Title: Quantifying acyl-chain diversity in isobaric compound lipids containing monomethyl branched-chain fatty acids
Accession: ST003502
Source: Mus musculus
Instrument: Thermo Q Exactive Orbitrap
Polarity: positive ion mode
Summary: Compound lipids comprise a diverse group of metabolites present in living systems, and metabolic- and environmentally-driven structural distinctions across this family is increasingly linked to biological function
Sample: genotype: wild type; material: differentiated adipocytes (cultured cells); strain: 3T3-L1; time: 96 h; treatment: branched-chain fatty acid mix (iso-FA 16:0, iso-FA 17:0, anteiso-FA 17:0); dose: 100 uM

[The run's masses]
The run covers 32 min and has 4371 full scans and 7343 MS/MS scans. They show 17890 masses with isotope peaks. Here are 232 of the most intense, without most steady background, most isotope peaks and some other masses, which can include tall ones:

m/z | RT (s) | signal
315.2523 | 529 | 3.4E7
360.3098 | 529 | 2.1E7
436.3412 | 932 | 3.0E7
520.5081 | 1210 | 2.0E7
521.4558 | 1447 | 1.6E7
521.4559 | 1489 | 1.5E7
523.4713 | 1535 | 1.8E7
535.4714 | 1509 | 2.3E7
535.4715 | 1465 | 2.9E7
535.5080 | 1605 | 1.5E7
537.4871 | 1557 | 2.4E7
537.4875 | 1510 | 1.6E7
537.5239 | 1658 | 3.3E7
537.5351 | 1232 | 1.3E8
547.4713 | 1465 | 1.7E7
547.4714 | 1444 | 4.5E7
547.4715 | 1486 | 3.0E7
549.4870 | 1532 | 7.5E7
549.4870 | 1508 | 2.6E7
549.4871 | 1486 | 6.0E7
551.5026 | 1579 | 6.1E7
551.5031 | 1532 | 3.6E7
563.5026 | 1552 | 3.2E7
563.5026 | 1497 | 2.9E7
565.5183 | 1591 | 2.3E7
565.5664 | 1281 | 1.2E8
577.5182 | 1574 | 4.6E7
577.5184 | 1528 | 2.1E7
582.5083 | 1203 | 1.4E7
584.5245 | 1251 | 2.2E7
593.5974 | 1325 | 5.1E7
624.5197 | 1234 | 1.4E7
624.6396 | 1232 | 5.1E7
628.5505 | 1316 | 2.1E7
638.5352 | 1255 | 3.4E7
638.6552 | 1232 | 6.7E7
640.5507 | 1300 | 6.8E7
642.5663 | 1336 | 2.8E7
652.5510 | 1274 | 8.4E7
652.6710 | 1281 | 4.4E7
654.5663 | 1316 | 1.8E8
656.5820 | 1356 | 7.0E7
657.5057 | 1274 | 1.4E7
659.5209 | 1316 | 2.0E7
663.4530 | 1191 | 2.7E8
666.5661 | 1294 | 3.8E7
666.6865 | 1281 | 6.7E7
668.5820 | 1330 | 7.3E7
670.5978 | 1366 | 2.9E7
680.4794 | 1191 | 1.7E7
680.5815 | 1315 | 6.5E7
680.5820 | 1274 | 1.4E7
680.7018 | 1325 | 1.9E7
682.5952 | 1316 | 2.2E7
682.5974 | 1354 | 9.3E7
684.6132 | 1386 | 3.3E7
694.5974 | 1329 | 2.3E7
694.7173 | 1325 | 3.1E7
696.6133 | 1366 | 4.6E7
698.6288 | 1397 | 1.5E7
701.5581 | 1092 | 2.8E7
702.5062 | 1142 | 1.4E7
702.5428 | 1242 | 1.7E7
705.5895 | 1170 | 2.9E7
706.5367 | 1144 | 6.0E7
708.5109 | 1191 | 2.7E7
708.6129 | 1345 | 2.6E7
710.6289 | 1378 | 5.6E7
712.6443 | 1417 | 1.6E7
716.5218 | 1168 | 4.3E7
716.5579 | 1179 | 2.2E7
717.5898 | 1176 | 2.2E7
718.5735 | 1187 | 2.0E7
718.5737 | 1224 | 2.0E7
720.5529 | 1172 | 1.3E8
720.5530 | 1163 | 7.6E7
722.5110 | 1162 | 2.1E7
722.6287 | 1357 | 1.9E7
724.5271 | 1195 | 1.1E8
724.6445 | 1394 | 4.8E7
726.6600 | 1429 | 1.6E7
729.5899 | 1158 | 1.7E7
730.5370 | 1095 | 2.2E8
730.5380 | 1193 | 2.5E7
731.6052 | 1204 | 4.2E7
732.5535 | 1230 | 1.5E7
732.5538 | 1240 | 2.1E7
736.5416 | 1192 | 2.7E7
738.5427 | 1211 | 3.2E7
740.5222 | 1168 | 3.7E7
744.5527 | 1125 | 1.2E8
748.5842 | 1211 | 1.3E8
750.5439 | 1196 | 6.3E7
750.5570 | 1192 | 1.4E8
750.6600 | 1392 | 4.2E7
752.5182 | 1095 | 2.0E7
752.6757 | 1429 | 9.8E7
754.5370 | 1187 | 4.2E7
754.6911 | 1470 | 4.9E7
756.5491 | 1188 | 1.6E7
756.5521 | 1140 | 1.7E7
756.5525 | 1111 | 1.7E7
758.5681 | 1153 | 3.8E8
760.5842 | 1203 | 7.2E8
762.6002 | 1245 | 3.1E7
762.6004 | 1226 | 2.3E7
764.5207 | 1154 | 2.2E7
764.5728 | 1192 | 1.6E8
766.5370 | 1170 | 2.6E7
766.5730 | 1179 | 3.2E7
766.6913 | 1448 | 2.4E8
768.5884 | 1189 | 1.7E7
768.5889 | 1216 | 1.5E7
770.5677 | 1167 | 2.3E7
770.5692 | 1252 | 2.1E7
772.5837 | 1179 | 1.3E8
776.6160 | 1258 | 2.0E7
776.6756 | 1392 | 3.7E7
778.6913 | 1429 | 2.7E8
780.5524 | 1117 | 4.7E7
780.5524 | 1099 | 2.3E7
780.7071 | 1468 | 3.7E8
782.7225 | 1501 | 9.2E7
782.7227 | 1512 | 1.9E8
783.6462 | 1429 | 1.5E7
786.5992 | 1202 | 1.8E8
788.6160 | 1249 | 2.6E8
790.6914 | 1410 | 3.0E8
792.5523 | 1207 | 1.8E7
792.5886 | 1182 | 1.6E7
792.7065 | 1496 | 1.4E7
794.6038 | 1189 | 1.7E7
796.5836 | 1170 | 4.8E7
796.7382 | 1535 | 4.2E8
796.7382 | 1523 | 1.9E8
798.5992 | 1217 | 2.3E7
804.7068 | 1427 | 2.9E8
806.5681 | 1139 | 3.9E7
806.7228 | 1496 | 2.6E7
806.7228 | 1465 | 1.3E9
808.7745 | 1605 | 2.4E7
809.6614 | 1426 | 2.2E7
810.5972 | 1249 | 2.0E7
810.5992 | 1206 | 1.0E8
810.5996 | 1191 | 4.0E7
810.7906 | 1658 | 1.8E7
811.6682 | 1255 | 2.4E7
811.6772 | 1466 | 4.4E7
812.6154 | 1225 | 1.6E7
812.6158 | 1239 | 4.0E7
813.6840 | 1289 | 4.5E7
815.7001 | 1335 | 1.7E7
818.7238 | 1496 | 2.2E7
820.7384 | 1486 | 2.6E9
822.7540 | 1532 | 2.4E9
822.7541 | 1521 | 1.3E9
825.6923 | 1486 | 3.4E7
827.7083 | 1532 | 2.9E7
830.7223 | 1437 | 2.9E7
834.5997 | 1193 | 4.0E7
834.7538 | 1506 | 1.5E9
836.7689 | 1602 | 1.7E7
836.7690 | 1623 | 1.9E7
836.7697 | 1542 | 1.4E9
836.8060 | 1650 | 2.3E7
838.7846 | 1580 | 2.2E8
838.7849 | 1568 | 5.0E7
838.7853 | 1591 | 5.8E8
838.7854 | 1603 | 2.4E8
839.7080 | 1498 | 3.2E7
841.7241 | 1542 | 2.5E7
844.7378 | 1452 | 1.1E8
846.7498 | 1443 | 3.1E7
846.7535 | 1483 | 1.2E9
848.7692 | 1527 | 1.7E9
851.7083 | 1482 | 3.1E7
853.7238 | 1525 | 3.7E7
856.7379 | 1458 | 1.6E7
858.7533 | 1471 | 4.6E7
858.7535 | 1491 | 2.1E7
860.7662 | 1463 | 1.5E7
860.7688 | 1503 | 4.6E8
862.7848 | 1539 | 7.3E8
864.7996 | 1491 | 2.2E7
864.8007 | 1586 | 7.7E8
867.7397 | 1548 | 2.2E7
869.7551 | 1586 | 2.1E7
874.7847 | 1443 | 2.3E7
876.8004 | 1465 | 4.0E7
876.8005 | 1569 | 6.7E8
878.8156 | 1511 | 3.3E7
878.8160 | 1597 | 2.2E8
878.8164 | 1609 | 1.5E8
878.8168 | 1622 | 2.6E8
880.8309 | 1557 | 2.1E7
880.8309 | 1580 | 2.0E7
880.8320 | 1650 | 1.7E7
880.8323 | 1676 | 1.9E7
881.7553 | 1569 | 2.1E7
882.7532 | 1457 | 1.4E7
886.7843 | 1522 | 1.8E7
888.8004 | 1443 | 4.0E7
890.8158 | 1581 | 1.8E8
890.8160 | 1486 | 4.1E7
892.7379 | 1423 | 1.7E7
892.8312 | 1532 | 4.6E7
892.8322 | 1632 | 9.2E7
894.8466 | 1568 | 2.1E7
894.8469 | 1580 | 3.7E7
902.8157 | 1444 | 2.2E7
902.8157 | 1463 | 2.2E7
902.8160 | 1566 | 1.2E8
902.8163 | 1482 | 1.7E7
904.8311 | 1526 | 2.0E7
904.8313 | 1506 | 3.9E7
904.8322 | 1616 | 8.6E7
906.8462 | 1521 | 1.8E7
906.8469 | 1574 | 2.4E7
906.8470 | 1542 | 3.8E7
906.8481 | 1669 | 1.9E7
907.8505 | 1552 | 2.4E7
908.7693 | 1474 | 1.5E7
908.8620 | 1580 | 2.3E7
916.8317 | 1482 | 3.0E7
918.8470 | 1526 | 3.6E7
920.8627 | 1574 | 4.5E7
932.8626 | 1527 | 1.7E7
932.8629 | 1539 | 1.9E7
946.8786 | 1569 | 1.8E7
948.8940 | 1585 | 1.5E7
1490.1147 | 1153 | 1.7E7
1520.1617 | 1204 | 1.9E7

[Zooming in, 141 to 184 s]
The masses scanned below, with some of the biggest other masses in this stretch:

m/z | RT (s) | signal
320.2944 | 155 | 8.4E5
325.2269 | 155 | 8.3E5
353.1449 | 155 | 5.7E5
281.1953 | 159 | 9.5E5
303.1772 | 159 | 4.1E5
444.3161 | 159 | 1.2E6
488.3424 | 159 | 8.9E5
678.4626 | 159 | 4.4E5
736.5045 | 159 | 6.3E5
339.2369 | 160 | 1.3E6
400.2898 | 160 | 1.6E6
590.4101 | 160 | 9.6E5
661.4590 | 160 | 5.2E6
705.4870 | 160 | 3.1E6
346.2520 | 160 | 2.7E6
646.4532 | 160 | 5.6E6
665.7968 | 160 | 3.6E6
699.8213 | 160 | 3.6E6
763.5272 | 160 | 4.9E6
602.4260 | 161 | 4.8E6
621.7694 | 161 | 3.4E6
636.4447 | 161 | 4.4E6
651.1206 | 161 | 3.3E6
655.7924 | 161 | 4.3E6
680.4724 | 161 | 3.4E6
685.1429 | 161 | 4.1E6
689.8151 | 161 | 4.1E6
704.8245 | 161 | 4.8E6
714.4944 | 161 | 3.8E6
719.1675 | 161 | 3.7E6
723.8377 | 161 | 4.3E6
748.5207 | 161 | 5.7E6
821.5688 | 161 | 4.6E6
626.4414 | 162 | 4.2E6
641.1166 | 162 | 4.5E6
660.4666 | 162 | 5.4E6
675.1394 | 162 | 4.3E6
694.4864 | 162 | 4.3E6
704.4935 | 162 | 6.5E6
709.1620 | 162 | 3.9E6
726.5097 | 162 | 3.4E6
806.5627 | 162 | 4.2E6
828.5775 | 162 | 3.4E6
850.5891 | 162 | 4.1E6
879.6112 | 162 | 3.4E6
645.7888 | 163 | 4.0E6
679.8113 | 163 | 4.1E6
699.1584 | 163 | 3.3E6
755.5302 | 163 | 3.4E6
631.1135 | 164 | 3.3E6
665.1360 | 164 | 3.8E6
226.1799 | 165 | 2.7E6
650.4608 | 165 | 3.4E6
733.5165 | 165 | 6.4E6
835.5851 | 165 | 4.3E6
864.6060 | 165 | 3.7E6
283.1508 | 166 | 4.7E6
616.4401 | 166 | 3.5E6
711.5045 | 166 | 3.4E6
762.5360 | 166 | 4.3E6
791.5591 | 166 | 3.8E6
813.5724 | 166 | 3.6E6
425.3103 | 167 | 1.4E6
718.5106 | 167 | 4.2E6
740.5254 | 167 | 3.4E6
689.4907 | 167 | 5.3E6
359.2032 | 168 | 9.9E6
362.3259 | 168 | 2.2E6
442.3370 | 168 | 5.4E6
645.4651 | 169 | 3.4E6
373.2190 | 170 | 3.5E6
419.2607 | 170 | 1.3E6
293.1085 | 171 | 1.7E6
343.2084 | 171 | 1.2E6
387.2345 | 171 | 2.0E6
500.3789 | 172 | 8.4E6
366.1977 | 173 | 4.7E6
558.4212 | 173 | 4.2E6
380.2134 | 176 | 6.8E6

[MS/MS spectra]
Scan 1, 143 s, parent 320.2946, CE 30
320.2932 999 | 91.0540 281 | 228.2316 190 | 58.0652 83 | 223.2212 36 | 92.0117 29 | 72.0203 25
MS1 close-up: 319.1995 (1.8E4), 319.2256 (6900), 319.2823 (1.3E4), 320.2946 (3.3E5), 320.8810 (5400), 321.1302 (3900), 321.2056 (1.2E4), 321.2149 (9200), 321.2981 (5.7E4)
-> Likely formula C21H38NO ([M]+, ion C21H38NO+). Likely class: Benzene and substituted derivatives.
Structure candidates for C21H38NO [M]+, most likely first:
- benzyl-(12-hydroxydodecyl)-dimethylazanium, C[N+](C)(CCCCCCCCCCCCO)Cc1ccccc1, p=0.48
- benzyl-(2-hydroxydodecyl)-dimethylazanium, CCCCCCCCCCC(O)C[N+](C)(C)Cc1ccccc1, p=0.12
- benzyl-(11-hydroxydodecyl)-dimethylazanium, CC(O)CCCCCCCCCC[N+](C)(C)Cc1ccccc1, p=0.10
- not listed, p=0.30
Fragment ions:
- 58.0652 = C3H8N+
- 91.0540 = C7H7+
- 228.2316 = C14H30NO+ loss of C7H8
- 320.2932 = C21H38NO+ precursor

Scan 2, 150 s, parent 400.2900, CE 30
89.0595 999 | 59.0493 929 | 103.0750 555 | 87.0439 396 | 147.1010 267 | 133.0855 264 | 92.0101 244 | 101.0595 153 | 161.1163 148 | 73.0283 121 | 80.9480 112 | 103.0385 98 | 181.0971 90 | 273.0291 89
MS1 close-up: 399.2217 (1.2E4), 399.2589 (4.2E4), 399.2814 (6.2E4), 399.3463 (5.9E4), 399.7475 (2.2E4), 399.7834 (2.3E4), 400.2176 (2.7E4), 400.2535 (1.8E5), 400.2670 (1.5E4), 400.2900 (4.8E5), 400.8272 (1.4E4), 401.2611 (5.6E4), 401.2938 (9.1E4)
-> Likely formula C18H38O8 ([M+NH4]+, ion C18H42NO8+). Likely class: Organooxygen compounds.
Fragment ions:
- 59.0493 = C3H7O+
- 73.0283 = C3H5O2+
- 87.0439 = C4H7O2+
- 89.0595 = C4H9O2+
- 101.0595 = C5H9O2+
- 103.0385 = C4H7O3+
- 103.0750 = C5H11O2+
- 133.0855 = C6H13O3+
- 147.1010 = C7H15O3+
- 161.1163 = C8H17O3+

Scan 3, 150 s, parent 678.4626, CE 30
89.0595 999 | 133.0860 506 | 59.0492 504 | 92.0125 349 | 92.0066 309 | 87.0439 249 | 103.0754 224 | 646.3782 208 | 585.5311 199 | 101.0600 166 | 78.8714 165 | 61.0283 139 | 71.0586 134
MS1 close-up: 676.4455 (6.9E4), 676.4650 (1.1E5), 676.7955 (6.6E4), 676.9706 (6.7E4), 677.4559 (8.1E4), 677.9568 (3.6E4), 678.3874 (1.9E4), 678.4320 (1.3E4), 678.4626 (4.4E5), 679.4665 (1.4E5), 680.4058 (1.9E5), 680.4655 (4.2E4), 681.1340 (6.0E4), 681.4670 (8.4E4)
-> Small ions: 133.0860 C6H13O3+, 103.0754 C5H11O2+, 101.0600 C5H9O2+, 89.0595 C4H9O2+, 87.0439 C4H7O2+, 61.0283 C2H5O2+, 59.0492 C3H7O+.

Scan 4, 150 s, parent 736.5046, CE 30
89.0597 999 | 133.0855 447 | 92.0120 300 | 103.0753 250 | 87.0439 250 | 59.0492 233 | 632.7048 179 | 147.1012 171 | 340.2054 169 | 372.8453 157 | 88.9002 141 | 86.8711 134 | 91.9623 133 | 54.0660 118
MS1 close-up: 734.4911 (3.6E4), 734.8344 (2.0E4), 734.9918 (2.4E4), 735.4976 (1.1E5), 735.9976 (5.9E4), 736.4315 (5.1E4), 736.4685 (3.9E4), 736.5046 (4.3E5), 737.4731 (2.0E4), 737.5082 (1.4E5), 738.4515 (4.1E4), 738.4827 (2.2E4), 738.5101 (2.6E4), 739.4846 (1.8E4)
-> Small ions: 147.1012 C7H15O3+, 133.0855 C6H13O3+, 103.0753 C5H11O2+, 89.0597 C4H9O2+, 87.0439 C4H7O2+, 59.0492 C3H7O+.

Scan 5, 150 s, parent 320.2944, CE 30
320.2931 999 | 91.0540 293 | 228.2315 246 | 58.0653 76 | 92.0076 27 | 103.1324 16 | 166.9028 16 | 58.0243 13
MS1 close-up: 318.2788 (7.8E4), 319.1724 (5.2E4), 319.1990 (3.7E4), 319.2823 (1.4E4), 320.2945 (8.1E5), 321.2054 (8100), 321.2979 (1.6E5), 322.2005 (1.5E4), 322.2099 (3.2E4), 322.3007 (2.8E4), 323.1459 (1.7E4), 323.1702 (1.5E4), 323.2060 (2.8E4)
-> Likely formula C21H38NO ([M]+, ion C21H38NO+). Likely class: Benzene and substituted derivatives.
Structure candidates for C21H38NO [M]+, most likely first:
- benzyl-(12-hydroxydodecyl)-dimethylazanium, C[N+](C)(CCCCCCCCCCCCO)Cc1ccccc1, p=0.48
- benzyl-(2-hydroxydodecyl)-dimethylazanium, CCCCCCCCCCC(O)C[N+](C)(C)Cc1ccccc1, p=0.12
- benzyl-(11-hydroxydodecyl)-dimethylazanium, CC(O)CCCCCCCCCC[N+](C)(C)Cc1ccccc1, p=0.10
- not listed, p=0.30
Fragment ions:
- 58.0653 = C3H8N+
- 91.0540 = C7H7+
- 228.2315 = C14H30NO+ loss of C7H8
- 320.2931 = C21H38NO+ precursor

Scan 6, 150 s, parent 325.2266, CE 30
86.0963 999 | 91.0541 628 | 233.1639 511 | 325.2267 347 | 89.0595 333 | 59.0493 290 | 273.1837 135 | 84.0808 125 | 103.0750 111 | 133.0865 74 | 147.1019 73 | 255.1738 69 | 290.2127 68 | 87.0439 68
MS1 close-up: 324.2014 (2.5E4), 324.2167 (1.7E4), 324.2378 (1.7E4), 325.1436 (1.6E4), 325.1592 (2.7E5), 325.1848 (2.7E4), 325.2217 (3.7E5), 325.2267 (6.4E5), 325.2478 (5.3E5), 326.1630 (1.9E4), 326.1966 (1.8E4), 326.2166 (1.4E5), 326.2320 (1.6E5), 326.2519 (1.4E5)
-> Likely Denatonium, CC[N+](CC)(CC(=O)Nc1c(C)cccc1C)Cc1ccccc1 (C21H29N2O, [M]+). Likely class: Carboxylic acids and derivatives. The spectrum may be mixed.
Structure candidates for C21H29N2O [M]+, most likely first:
- Denatonium, CC[N+](CC)(CC(=O)Nc1c(C)cccc1C)Cc1ccccc1, p=0.85
- not listed, p=0.15
Fragment ions:
- 59.0493 = C3H7O+
- 84.0808 = C5H10N+
- 86.0963 = C5H12N+
- 91.0541 = C7H7+ benzyl/tropylium
- 233.1639 = C14H21N2O+ loss of C7H8
- 255.1738 = C18H23O+ loss of C3H6N2
- 325.2267 = C21H29N2O+ precursor

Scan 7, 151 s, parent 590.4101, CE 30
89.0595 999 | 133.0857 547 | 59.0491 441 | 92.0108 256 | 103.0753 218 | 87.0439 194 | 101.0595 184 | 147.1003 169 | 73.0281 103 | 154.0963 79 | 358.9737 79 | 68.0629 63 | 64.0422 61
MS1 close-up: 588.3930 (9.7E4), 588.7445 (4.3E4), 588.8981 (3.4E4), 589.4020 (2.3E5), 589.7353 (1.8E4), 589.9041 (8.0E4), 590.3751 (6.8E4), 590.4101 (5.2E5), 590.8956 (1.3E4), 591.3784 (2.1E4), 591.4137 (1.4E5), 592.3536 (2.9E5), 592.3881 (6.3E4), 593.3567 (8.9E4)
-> Likely formula C27H56O12 ([M+NH4]+, ion C27H60NO12+). Likely class: Organooxygen compounds.
Fragment ions:
- 59.0491 = C3H7O+
- 73.0281 = C3H5O2+
- 87.0439 = C4H7O2+
- 89.0595 = C4H9O2+
- 101.0595 = C5H9O2+
- 103.0753 = C5H11O2+
- 133.0857 = C6H13O3+
- 147.1003 = C7H15O3+

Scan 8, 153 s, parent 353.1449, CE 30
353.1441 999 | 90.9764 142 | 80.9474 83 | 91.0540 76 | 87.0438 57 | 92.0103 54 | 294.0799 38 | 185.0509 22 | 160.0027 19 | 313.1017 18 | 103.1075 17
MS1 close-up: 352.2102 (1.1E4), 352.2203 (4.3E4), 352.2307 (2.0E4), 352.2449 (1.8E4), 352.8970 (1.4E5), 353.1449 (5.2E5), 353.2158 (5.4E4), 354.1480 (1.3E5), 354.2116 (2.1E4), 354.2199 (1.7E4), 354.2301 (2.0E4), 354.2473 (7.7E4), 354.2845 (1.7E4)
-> Small ions: 91.0540 C7H7+, 87.0438 C4H7O2+.

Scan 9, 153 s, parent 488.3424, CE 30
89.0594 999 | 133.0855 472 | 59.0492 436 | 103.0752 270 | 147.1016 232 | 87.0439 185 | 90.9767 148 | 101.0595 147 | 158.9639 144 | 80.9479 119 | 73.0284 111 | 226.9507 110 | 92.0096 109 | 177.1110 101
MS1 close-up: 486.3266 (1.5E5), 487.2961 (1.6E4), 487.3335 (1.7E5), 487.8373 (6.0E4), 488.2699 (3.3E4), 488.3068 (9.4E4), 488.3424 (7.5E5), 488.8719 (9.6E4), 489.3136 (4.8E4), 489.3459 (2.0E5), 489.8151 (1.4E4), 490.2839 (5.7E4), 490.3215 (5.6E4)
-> Likely formula C22H46O10 ([M+NH4]+, ion C22H50NO10+). Likely class: Organooxygen compounds.
Structure candidates for C22H46O10 [M+NH4]+, most likely first:
- CCCOCCOCCOCCOCCOCCOCCOCCOCCOCCOC, p=0.28
- COCCOCCOCCOCCOCCOCCOCCOCCOCCOC(C)C, p=0.11
- not listed, p=0.61
Fragment ions:
- 59.0492 = C3H7O+
- 73.0284 = C3H5O2+
- 87.0439 = C4H7O2+
- 89.0594 = C4H9O2+
- 101.0595 = C5H9O2+
- 103.0752 = C5H11O2+
- 133.0855 = C6H13O3+
- 147.1016 = C7H15O3+
- 177.1110 = C8H17O4+

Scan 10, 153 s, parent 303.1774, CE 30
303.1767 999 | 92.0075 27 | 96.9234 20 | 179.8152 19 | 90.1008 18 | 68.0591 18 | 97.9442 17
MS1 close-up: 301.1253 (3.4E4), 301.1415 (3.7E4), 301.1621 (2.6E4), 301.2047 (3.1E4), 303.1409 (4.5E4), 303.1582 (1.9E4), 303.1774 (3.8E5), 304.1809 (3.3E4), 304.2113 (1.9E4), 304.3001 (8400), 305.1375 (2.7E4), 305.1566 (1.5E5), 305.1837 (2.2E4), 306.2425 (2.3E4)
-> The ion is C13H28NaO6+. This ion alone may not settle the call.

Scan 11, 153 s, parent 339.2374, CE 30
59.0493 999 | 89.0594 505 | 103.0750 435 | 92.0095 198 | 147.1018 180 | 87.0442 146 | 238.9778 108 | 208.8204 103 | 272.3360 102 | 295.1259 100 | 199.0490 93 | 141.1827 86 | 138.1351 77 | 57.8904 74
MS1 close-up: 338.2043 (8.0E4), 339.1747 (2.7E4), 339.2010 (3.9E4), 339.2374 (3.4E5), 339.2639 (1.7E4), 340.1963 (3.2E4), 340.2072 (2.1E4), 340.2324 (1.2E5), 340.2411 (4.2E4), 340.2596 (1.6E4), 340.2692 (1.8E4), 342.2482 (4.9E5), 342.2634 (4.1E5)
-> Likely formula C16H34O7 ([M+H]+, ion C16H35O7+). Likely class: Organooxygen compounds.
Fragment ions:
- 59.0493 = C3H7O+
- 87.0442 = C4H7O2+
- 89.0594 = C4H9O2+
- 103.0750 = C5H11O2+
- 147.1018 = C7H15O3+

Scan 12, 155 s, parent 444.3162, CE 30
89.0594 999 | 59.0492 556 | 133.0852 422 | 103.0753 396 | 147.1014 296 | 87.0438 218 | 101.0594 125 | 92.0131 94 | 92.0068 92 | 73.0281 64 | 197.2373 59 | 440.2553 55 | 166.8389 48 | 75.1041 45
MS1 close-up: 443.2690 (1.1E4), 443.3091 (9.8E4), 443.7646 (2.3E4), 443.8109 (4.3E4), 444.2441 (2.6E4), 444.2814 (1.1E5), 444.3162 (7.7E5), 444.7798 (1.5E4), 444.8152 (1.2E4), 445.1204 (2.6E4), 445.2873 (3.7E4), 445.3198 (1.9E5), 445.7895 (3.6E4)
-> Likely formula C20H42O9 ([M+NH4]+, ion C20H46NO9+). Likely class: Organooxygen compounds.
Fragment ions:
- 59.0492 = C3H7O+
- 73.0281 = C3H5O2+
- 87.0438 = C4H7O2+
- 89.0594 = C4H9O2+
- 101.0594 = C5H9O2+
- 103.0753 = C5H11O2+
- 133.0852 = C6H13O3+
- 147.1014 = C7H15O3+

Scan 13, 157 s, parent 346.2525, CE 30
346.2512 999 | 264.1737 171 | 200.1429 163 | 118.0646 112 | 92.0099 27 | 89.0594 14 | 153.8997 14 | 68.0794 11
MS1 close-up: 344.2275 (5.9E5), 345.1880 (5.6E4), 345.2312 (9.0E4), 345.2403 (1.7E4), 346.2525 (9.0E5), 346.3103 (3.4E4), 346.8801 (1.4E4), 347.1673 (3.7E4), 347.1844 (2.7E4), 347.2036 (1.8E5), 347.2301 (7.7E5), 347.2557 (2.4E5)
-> Level 4: C25H32N+.
Fragment ions:
- 118.0646 = C8H8N+
- 200.1429 = C14H18N+
- 264.1737 = C19H22N+ loss of C6H10
- 346.2512 = C25H32N+ precursor

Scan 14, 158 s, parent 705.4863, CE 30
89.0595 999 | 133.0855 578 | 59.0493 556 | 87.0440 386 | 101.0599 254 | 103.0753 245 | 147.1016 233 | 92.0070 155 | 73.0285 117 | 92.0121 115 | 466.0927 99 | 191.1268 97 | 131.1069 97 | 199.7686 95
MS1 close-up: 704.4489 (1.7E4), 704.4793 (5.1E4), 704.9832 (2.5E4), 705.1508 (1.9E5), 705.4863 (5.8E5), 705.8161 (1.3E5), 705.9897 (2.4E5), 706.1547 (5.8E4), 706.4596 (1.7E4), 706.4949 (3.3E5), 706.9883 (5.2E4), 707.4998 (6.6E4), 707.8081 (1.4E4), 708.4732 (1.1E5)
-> Small ions: 147.1016 C7H15O3+, 133.0855 C6H13O3+, 131.1069 C7H15O2+, 103.0753 C5H11O2+, 101.0599 C5H9O2+, 89.0595 C4H9O2+, 87.0440 C4H7O2+, 73.0285 C3H5O2+, 59.0493 C3H7O+.

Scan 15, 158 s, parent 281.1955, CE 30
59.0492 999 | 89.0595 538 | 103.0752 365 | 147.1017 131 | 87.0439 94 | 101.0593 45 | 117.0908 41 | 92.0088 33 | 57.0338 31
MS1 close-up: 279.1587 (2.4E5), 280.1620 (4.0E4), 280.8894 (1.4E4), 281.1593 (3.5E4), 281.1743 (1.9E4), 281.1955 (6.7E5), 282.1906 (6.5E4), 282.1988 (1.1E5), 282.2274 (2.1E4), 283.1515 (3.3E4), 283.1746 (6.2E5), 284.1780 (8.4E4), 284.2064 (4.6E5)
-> Likely formula C13H28O6 ([M+H]+, ion C13H29O6+). Likely class: Organooxygen compounds.
Fragment ions:
- 59.0492 = C3H7O+
- 87.0439 = C4H7O2+
- 89.0595 = C4H9O2+
- 101.0593 = C5H9O2+
- 103.0752 = C5H11O2+
- 117.0908 = C6H13O2+
- 147.1017 = C7H15O3+

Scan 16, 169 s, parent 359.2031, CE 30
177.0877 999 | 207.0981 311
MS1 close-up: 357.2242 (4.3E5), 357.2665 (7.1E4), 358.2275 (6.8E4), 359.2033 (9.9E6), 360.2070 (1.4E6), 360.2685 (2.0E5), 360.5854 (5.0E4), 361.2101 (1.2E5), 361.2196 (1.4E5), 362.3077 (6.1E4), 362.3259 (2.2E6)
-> The ion is C14H27N6O5+. Likely class: Organonitrogen compounds.
Fragment ions:
- 177.0877 = C7H9N6+

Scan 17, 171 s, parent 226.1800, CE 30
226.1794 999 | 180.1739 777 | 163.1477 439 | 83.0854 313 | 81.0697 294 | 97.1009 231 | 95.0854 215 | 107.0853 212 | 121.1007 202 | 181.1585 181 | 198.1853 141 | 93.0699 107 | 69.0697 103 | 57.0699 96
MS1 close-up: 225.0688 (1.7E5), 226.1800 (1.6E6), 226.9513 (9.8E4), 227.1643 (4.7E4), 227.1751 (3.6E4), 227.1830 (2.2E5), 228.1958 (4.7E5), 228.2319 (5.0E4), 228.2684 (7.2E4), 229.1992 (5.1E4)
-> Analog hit: FA 13:1;O2 | [M+H-H2O]+ | delta -0.9840 | +HN -O. 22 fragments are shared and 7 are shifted. Ion formula C13H24NO2+. Suggests O replaced by NH (such as acid to amide). Treat the relationship as a lead only.
Fragment ions:
- 57.0699 = C4H9+
- 69.0697 = C5H9+
- 81.0697 = C6H9+
- 83.0854 = C6H11+
- 93.0699 = C7H9+
- 95.0854 = C7H11+
- 97.1009 = C7H13+
- 107.0853 = C8H11+
- 121.1007 = C9H13+
- 163.1477 = C12H19+ loss of CH5NO2
- 180.1739 = C12H22N+ loss of CH2O2
- 181.1585 = C12H21O+ loss of CH3NO
- 226.1794 = C13H24NO2+ precursor

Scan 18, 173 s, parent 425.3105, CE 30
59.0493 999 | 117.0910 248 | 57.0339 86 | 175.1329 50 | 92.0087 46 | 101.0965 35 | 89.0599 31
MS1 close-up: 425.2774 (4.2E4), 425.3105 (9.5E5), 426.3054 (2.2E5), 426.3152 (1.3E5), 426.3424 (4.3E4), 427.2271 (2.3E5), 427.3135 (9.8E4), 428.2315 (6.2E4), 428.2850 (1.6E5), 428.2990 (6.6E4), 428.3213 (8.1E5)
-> Level 2: PPG (7) | C21H44O8 | [M+H]+ | CC(O)COC(C)COC(C)COC(C)COC(C)COC(C)COC(C)CO Regioisomers cannot be ruled out by MS2. (Organic oxygen compounds / Organooxygen compounds).
Fragment ions:
- 57.0339 = C3H5O+
- 59.0493 = C3H7O+
- 89.0599 = C4H9O2+ (piece *COC(C)CO)
- 117.0910 = C6H13O2+
- 175.1329 = C9H19O3+

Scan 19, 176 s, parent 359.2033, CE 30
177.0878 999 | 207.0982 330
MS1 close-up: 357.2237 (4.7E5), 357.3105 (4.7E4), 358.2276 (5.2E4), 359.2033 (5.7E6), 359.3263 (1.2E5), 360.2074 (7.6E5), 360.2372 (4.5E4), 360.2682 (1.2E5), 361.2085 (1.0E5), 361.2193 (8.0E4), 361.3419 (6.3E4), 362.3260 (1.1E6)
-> The ion is C14H27N6O5+. Likely class: Organonitrogen compounds.
Fragment ions:
- 177.0878 = C7H9N6+

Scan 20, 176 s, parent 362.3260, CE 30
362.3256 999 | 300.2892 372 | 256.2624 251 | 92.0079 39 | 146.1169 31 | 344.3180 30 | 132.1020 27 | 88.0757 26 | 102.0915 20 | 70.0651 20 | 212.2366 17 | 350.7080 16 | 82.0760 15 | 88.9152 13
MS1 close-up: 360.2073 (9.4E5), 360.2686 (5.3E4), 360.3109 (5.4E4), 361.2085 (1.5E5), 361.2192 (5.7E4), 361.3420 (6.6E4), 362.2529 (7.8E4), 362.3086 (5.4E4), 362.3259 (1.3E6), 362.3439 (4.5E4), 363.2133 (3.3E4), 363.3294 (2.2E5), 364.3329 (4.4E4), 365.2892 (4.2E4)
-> Tentatively CCCCCCCCCCCCN(CCOCCO)CCOCCO or a related isomer (C20H43NO4, [M+H]+). Likely class: Organonitrogen compounds.
Fragment ions:
- 70.0651 = C4H8N+
- 88.0757 = C4H10NO+
- 102.0915 = C5H12NO+
- 132.1020 = C6H14NO2+
- 146.1169 = C7H16NO2+
- 212.2366 = C14H30N+
- 256.2624 = C16H34NO+
- 300.2892 = C18H38NO2+ loss of C2H6O2
- 362.3256 = C20H44NO4+ precursor

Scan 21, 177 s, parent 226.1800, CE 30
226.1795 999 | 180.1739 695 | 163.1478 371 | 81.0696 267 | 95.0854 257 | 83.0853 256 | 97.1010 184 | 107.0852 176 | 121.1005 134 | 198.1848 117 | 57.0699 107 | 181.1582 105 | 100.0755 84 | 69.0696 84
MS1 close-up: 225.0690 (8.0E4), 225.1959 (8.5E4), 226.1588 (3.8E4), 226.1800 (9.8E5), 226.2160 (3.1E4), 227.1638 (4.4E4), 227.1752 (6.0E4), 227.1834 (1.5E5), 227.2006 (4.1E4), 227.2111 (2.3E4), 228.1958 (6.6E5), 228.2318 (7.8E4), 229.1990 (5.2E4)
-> The ion is C13H24NO2+.
Structure candidates, most likely first:
- 13-amino-13-oxotridecanoic acid, NC(=O)CCCCCCCCCCCC(=O)O as [M+H-H2O]+ (in silico), p=0.09
- azacyclotetradecane-2,14-dione, O=C1CCCCCCCCCCCC(=O)N1 as [M+H]+, p=0.03
- 12-(methylamino)-12-oxododecanoic acid, CNC(=O)CCCCCCCCCCC(=O)O as [M+H-H2O]+, p=0.03
- not listed, p=0.85
Fragment ions:
- 57.0699 = C4H9+
- 69.0696 = C5H9+
- 81.0696 = C6H9+
- 83.0853 = C6H11+
- 95.0854 = C7H11+
- 97.1010 = C7H13+
- 100.0755 = C5H10NO+
- 107.0852 = C8H11+
- 121.1005 = C9H13+
- 163.1478 = C12H19+ loss of CH5NO2
- 180.1739 = C12H22N+ loss of CH2O2
- 181.1582 = C12H21O+ loss of CH3NO
- 198.1848 = C12H24NO+ loss of CO
- 226.1795 = C13H24NO2+ precursor

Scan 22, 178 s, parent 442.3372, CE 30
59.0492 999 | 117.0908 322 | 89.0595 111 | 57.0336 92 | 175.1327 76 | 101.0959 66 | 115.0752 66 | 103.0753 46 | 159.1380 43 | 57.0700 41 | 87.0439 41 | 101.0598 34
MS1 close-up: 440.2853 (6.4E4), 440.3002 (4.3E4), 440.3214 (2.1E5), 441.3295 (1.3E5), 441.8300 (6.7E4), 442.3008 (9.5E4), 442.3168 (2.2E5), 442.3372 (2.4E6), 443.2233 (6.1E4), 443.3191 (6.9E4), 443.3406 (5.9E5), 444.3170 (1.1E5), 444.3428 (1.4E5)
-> Comes out with scan 18, and together they fit one molecule, C21H44O8, as [M+H]+ there and [M+NH4]+ here. Likely PPG (7), CC(O)COC(C)COC(C)COC(C)COC(C)COC(C)COC(C)CO (C21H44O8, [M+NH4]+). Likely class: Organooxygen compounds.
Structure candidates for C21H44O8 [M+NH4]+, most likely first:
- PPG (7), CC(O)COC(C)COC(C)COC(C)COC(C)COC(C)COC(C)CO, p=0.83
- CC(O)COCC(C)OCC(C)OCC(C)OCC(C)OCC(C)OCC(C)O, p=0.03
- not listed, p=0.14
Fragment ions:
- 57.0336 = C3H5O+
- 57.0700 = C4H9+
- 59.0492 = C3H7O+
- 87.0439 = C4H7O2+
- 89.0595 = C4H9O2+ (piece *COC(C)CO)
- 101.0959 = C6H13O+
- 103.0753 = C5H11O2+ (piece *C(C)OCC(C)O)
- 115.0752 = C6H11O2+
- 117.0908 = C6H13O2+
- 159.1380 = C9H19O2+
- 175.1327 = C9H19O3+

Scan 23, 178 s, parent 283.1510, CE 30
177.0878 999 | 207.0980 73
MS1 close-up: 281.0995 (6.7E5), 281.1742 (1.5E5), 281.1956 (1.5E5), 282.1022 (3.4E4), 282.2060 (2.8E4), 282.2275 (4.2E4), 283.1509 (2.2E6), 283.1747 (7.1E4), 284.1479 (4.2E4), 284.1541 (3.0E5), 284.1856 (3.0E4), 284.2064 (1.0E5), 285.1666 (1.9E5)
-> Tentative formulas, best first: C13H24NaO5+ 0.24.

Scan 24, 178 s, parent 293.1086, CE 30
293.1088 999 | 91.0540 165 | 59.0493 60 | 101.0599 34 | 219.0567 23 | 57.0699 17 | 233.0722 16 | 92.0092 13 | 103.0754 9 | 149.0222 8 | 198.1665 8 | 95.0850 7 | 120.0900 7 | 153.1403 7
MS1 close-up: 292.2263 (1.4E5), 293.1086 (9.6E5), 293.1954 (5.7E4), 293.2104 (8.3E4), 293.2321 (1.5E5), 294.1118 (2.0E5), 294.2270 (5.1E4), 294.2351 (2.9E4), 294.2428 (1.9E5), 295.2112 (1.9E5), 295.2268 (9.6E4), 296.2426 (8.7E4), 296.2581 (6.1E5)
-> Likely Benzyldiphenylphosphine oxide, O=P(Cc1ccccc1)(c1ccccc1)c1ccccc1 (C19H17OP, [M+H]+).

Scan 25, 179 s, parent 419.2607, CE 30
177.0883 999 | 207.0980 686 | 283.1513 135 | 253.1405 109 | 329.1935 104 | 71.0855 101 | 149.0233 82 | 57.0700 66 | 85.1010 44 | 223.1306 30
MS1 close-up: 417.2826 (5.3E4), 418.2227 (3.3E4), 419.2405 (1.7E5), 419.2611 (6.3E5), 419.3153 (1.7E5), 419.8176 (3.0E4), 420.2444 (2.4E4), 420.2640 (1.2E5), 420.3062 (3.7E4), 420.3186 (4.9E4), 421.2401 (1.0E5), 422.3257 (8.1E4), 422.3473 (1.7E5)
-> Tentatively COCCN(COC)c1nc(N(CCOC)COC)nc(N(COC)COC)n1 or a related isomer (C17H34N6O6, [M+H]+).
Structure candidates for C17H34N6O6 [M+H]+, most likely first:
- COCCN(COC)c1nc(N(CCOC)COC)nc(N(COC)COC)n1, p=0.41
- not listed, p=0.59
Fragment ions:
- 57.0700 = C4H9+
- 71.0855 = C5H11+
- 85.1010 = C6H13+
- 149.0233 = C8H5O3+
- 177.0883 = C7H9N6+
- 253.1405 = C12H19N3O3+•
- 283.1513 = C13H21N3O4+•

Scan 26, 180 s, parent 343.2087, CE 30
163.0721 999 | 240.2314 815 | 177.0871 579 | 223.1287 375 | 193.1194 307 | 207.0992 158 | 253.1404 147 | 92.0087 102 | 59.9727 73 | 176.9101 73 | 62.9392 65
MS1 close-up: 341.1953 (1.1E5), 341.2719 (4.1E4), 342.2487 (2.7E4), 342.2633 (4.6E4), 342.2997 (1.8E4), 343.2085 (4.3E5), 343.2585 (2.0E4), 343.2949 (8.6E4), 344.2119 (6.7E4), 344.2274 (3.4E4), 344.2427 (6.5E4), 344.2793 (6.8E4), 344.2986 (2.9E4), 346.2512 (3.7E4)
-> Ion formula probably C14H27N6O4+.
Fragment ions:
- 163.0721 = C6H7N6+
- 193.1194 = C8H13N6+
- 207.0992 = C10H13N3O2+•
- 223.1287 = C9H15N6O+
- 253.1404 = C10H17N6O2+ loss of C4H10O2

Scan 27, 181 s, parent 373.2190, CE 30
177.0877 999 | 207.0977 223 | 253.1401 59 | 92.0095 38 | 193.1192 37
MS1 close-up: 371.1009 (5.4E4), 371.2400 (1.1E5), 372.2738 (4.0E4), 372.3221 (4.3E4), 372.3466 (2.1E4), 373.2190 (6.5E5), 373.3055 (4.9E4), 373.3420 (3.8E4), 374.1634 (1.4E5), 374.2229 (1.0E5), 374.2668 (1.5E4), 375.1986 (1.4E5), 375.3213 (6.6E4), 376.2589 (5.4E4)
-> Ion formula probably C15H29N6O5+.
Structure candidates for C15H30N6O6 [M+H-H2O]+, most likely first:
- Hexa(methoxymethyl)melamine, COCN(COC)c1nc(N(COC)COC)nc(N(COC)COC)n1, p=0.26
- not listed, p=0.74
Fragment ions:
- 177.0877 = C7H9N6+
- 207.0977 = C7H15N2O5+
- 253.1401 = C10H17N6O2+

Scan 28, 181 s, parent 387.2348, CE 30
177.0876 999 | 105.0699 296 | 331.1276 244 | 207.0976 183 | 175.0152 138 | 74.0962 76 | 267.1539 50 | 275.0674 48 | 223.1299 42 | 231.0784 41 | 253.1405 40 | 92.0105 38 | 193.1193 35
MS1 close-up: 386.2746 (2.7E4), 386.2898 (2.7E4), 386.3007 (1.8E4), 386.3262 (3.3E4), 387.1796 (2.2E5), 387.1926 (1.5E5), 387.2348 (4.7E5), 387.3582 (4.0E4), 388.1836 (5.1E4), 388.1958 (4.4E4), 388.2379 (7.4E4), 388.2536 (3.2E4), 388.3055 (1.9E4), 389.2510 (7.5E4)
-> Ion formula probably C16H31N6O5+. This ion alone may not settle the call.
Fragment ions:
- 74.0962 = C4H12N+
- 105.0699 = C8H9+
- 177.0876 = C7H9N6+
- 223.1299 = C9H15N6O+
- 253.1405 = C10H17N6O2+

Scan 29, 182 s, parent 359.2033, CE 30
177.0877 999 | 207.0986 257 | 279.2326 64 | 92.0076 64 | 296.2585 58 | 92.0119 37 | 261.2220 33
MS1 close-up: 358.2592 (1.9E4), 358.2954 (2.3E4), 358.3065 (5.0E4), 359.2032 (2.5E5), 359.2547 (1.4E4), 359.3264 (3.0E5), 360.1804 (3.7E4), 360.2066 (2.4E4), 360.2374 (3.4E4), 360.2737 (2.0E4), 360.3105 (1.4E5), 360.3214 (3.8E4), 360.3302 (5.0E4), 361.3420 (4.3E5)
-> The ion is C14H27N6O5+. Likely class: Organonitrogen compounds. A better scan would help confirm this. The spectrum may be mixed.
Fragment ions:
- 177.0877 = C7H9N6+

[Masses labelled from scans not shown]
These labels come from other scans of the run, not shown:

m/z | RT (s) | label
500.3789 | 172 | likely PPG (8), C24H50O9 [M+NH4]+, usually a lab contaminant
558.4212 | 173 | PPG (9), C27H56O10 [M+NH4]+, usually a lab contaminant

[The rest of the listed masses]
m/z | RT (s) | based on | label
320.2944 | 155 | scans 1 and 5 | probably C21H38NO [M]+
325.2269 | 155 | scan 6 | likely Denatonium, C21H29N2O [M]+ (the spectrum may be mixed), usually a lab contaminant
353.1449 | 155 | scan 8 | unknown
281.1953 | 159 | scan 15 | probably C13H28O6 [M+H]+
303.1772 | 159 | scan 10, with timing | probably [M+Na]+ of the molecule that gives 281.1953 (C13H28O6)
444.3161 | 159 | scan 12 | probably C20H42O9 [M+NH4]+
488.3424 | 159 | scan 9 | probably C22H46O10 [M+NH4]+
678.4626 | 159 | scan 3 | unknown
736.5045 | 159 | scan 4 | unknown
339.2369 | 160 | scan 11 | probably C16H34O7 [M+H]+
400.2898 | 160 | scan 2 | probably C18H38O8 [M+NH4]+
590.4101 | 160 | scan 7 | probably C27H56O12 [M+NH4]+
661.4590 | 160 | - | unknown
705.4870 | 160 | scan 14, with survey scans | probably an isotope peak of 704.8245
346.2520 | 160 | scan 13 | C25H32N+
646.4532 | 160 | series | probably an ethoxylated polymer, in a series 44.026 Da apart in neutral mass
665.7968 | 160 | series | probably an ethoxylated polymer, in a series 44.026 Da apart in neutral mass
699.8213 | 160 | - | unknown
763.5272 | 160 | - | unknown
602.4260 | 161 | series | probably an ethoxylated polymer, in a series 44.026 Da apart in neutral mass
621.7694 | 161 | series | probably an ethoxylated polymer, in a series 44.026 Da apart in neutral mass
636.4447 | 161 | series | probably an ethoxylated polymer, in a series 44.026 Da apart in neutral mass
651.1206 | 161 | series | probably an ethoxylated polymer, in a series 44.026 Da apart in neutral mass
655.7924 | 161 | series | probably an ethoxylated polymer, in a series 44.026 Da apart in neutral mass
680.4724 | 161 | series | probably an ethoxylated polymer, in a series 44.026 Da apart in neutral mass
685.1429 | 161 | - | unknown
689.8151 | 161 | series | probably an ethoxylated polymer, in a series 44.026 Da apart in neutral mass
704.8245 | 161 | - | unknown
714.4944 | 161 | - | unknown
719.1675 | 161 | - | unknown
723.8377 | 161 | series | probably an ethoxylated polymer, in a series 44.026 Da apart in neutral mass
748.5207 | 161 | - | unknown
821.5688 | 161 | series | probably an ethoxylated polymer, in a series 44.026 Da apart in neutral mass
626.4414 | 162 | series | probably an ethoxylated polymer, in a series 44.026 Da apart in neutral mass
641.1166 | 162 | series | probably an ethoxylated polymer, in a series 44.026 Da apart in neutral mass
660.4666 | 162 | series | probably an ethoxylated polymer, in a series 44.026 Da apart in neutral mass
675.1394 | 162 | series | probably an ethoxylated polymer, in a series 44.026 Da apart in neutral mass
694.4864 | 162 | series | probably an ethoxylated polymer, in a series 44.026 Da apart in neutral mass
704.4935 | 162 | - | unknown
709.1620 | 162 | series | probably an ethoxylated polymer, in a series 44.026 Da apart in neutral mass
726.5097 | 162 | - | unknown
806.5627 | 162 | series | probably an ethoxylated polymer, in a series 44.026 Da apart in neutral mass
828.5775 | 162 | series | probably an ethoxylated polymer, in a series 44.026 Da apart in neutral mass
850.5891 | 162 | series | probably an ethoxylated polymer, in a series 44.026 Da apart in neutral mass
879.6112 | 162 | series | probably an ethoxylated polymer, in a series 44.026 Da apart in neutral mass
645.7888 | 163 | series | probably an ethoxylated polymer, in a series 44.026 Da apart in neutral mass
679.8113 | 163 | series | probably an ethoxylated polymer, in a series 44.026 Da apart in neutral mass
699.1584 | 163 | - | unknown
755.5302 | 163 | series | probably an ethoxylated polymer, in a series 44.026 Da apart in neutral mass
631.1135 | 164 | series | probably an ethoxylated polymer, in a series 44.026 Da apart in neutral mass
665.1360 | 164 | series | probably an ethoxylated polymer, in a series 44.026 Da apart in neutral mass
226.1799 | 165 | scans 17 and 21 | C13H24NO2+
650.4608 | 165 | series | probably an ethoxylated polymer, in a series 44.026 Da apart in neutral mass
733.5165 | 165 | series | probably an ethoxylated polymer, in a series 44.026 Da apart in neutral mass
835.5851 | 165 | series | probably an ethoxylated polymer, in a series 44.026 Da apart in neutral mass
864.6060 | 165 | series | probably an ethoxylated polymer, in a series 44.026 Da apart in neutral mass
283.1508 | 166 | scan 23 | unknown
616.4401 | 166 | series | probably an ethoxylated polymer, in a series 44.026 Da apart in neutral mass
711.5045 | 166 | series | probably an ethoxylated polymer, in a series 44.026 Da apart in neutral mass
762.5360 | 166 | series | probably an ethoxylated polymer, in a series 44.026 Da apart in neutral mass
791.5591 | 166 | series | probably an ethoxylated polymer, in a series 44.026 Da apart in neutral mass
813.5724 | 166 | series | probably an ethoxylated polymer, in a series 44.026 Da apart in neutral mass
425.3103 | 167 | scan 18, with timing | probably [M+H]+ of the molecule that gives 442.3370 (likely PPG (7)), usually a lab contaminant
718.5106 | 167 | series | probably an ethoxylated polymer, in a series 44.026 Da apart in neutral mass
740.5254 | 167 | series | probably an ethoxylated polymer, in a series 44.026 Da apart in neutral mass
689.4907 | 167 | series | probably an ethoxylated polymer, in a series 44.026 Da apart in neutral mass
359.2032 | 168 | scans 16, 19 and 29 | C14H27N6O5+
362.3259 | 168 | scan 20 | tentatively CCCCCCCCCCCCN(CCOCCO)CCOCCO or an isomer, C20H43NO4 [M+H]+, usually a lab contaminant
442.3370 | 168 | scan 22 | likely PPG (7), C21H44O8 [M+NH4]+, usually a lab contaminant
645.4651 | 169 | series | probably an ethoxylated polymer, in a series 44.026 Da apart in neutral mass
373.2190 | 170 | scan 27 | tentatively C15H29N6O5+
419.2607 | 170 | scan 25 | tentatively COCCN(COC)c1nc(N(CCOC)COC)nc(N(COC)COC)n1 or an isomer, C17H34N6O6 [M+H]+, usually a lab contaminant
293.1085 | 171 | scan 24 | likely Benzyldiphenylphosphine oxide, C19H17OP [M+H]+, usually a lab contaminant
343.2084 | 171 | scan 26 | tentatively C14H27N6O4+
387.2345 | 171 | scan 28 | tentatively C16H31N6O5+
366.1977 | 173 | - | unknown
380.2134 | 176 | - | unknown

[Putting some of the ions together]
- At 159 s, 2 masses probably come from one molecule, C13H28O6: 281.1953 [M+H]+ and 303.1772 [M+Na]+.
- At 168 s, 2 masses probably come from one molecule, likely PPG (7) (C21H44O8), usually a lab contaminant: 442.3370 [M+NH4]+ and 425.3103 [M+H]+.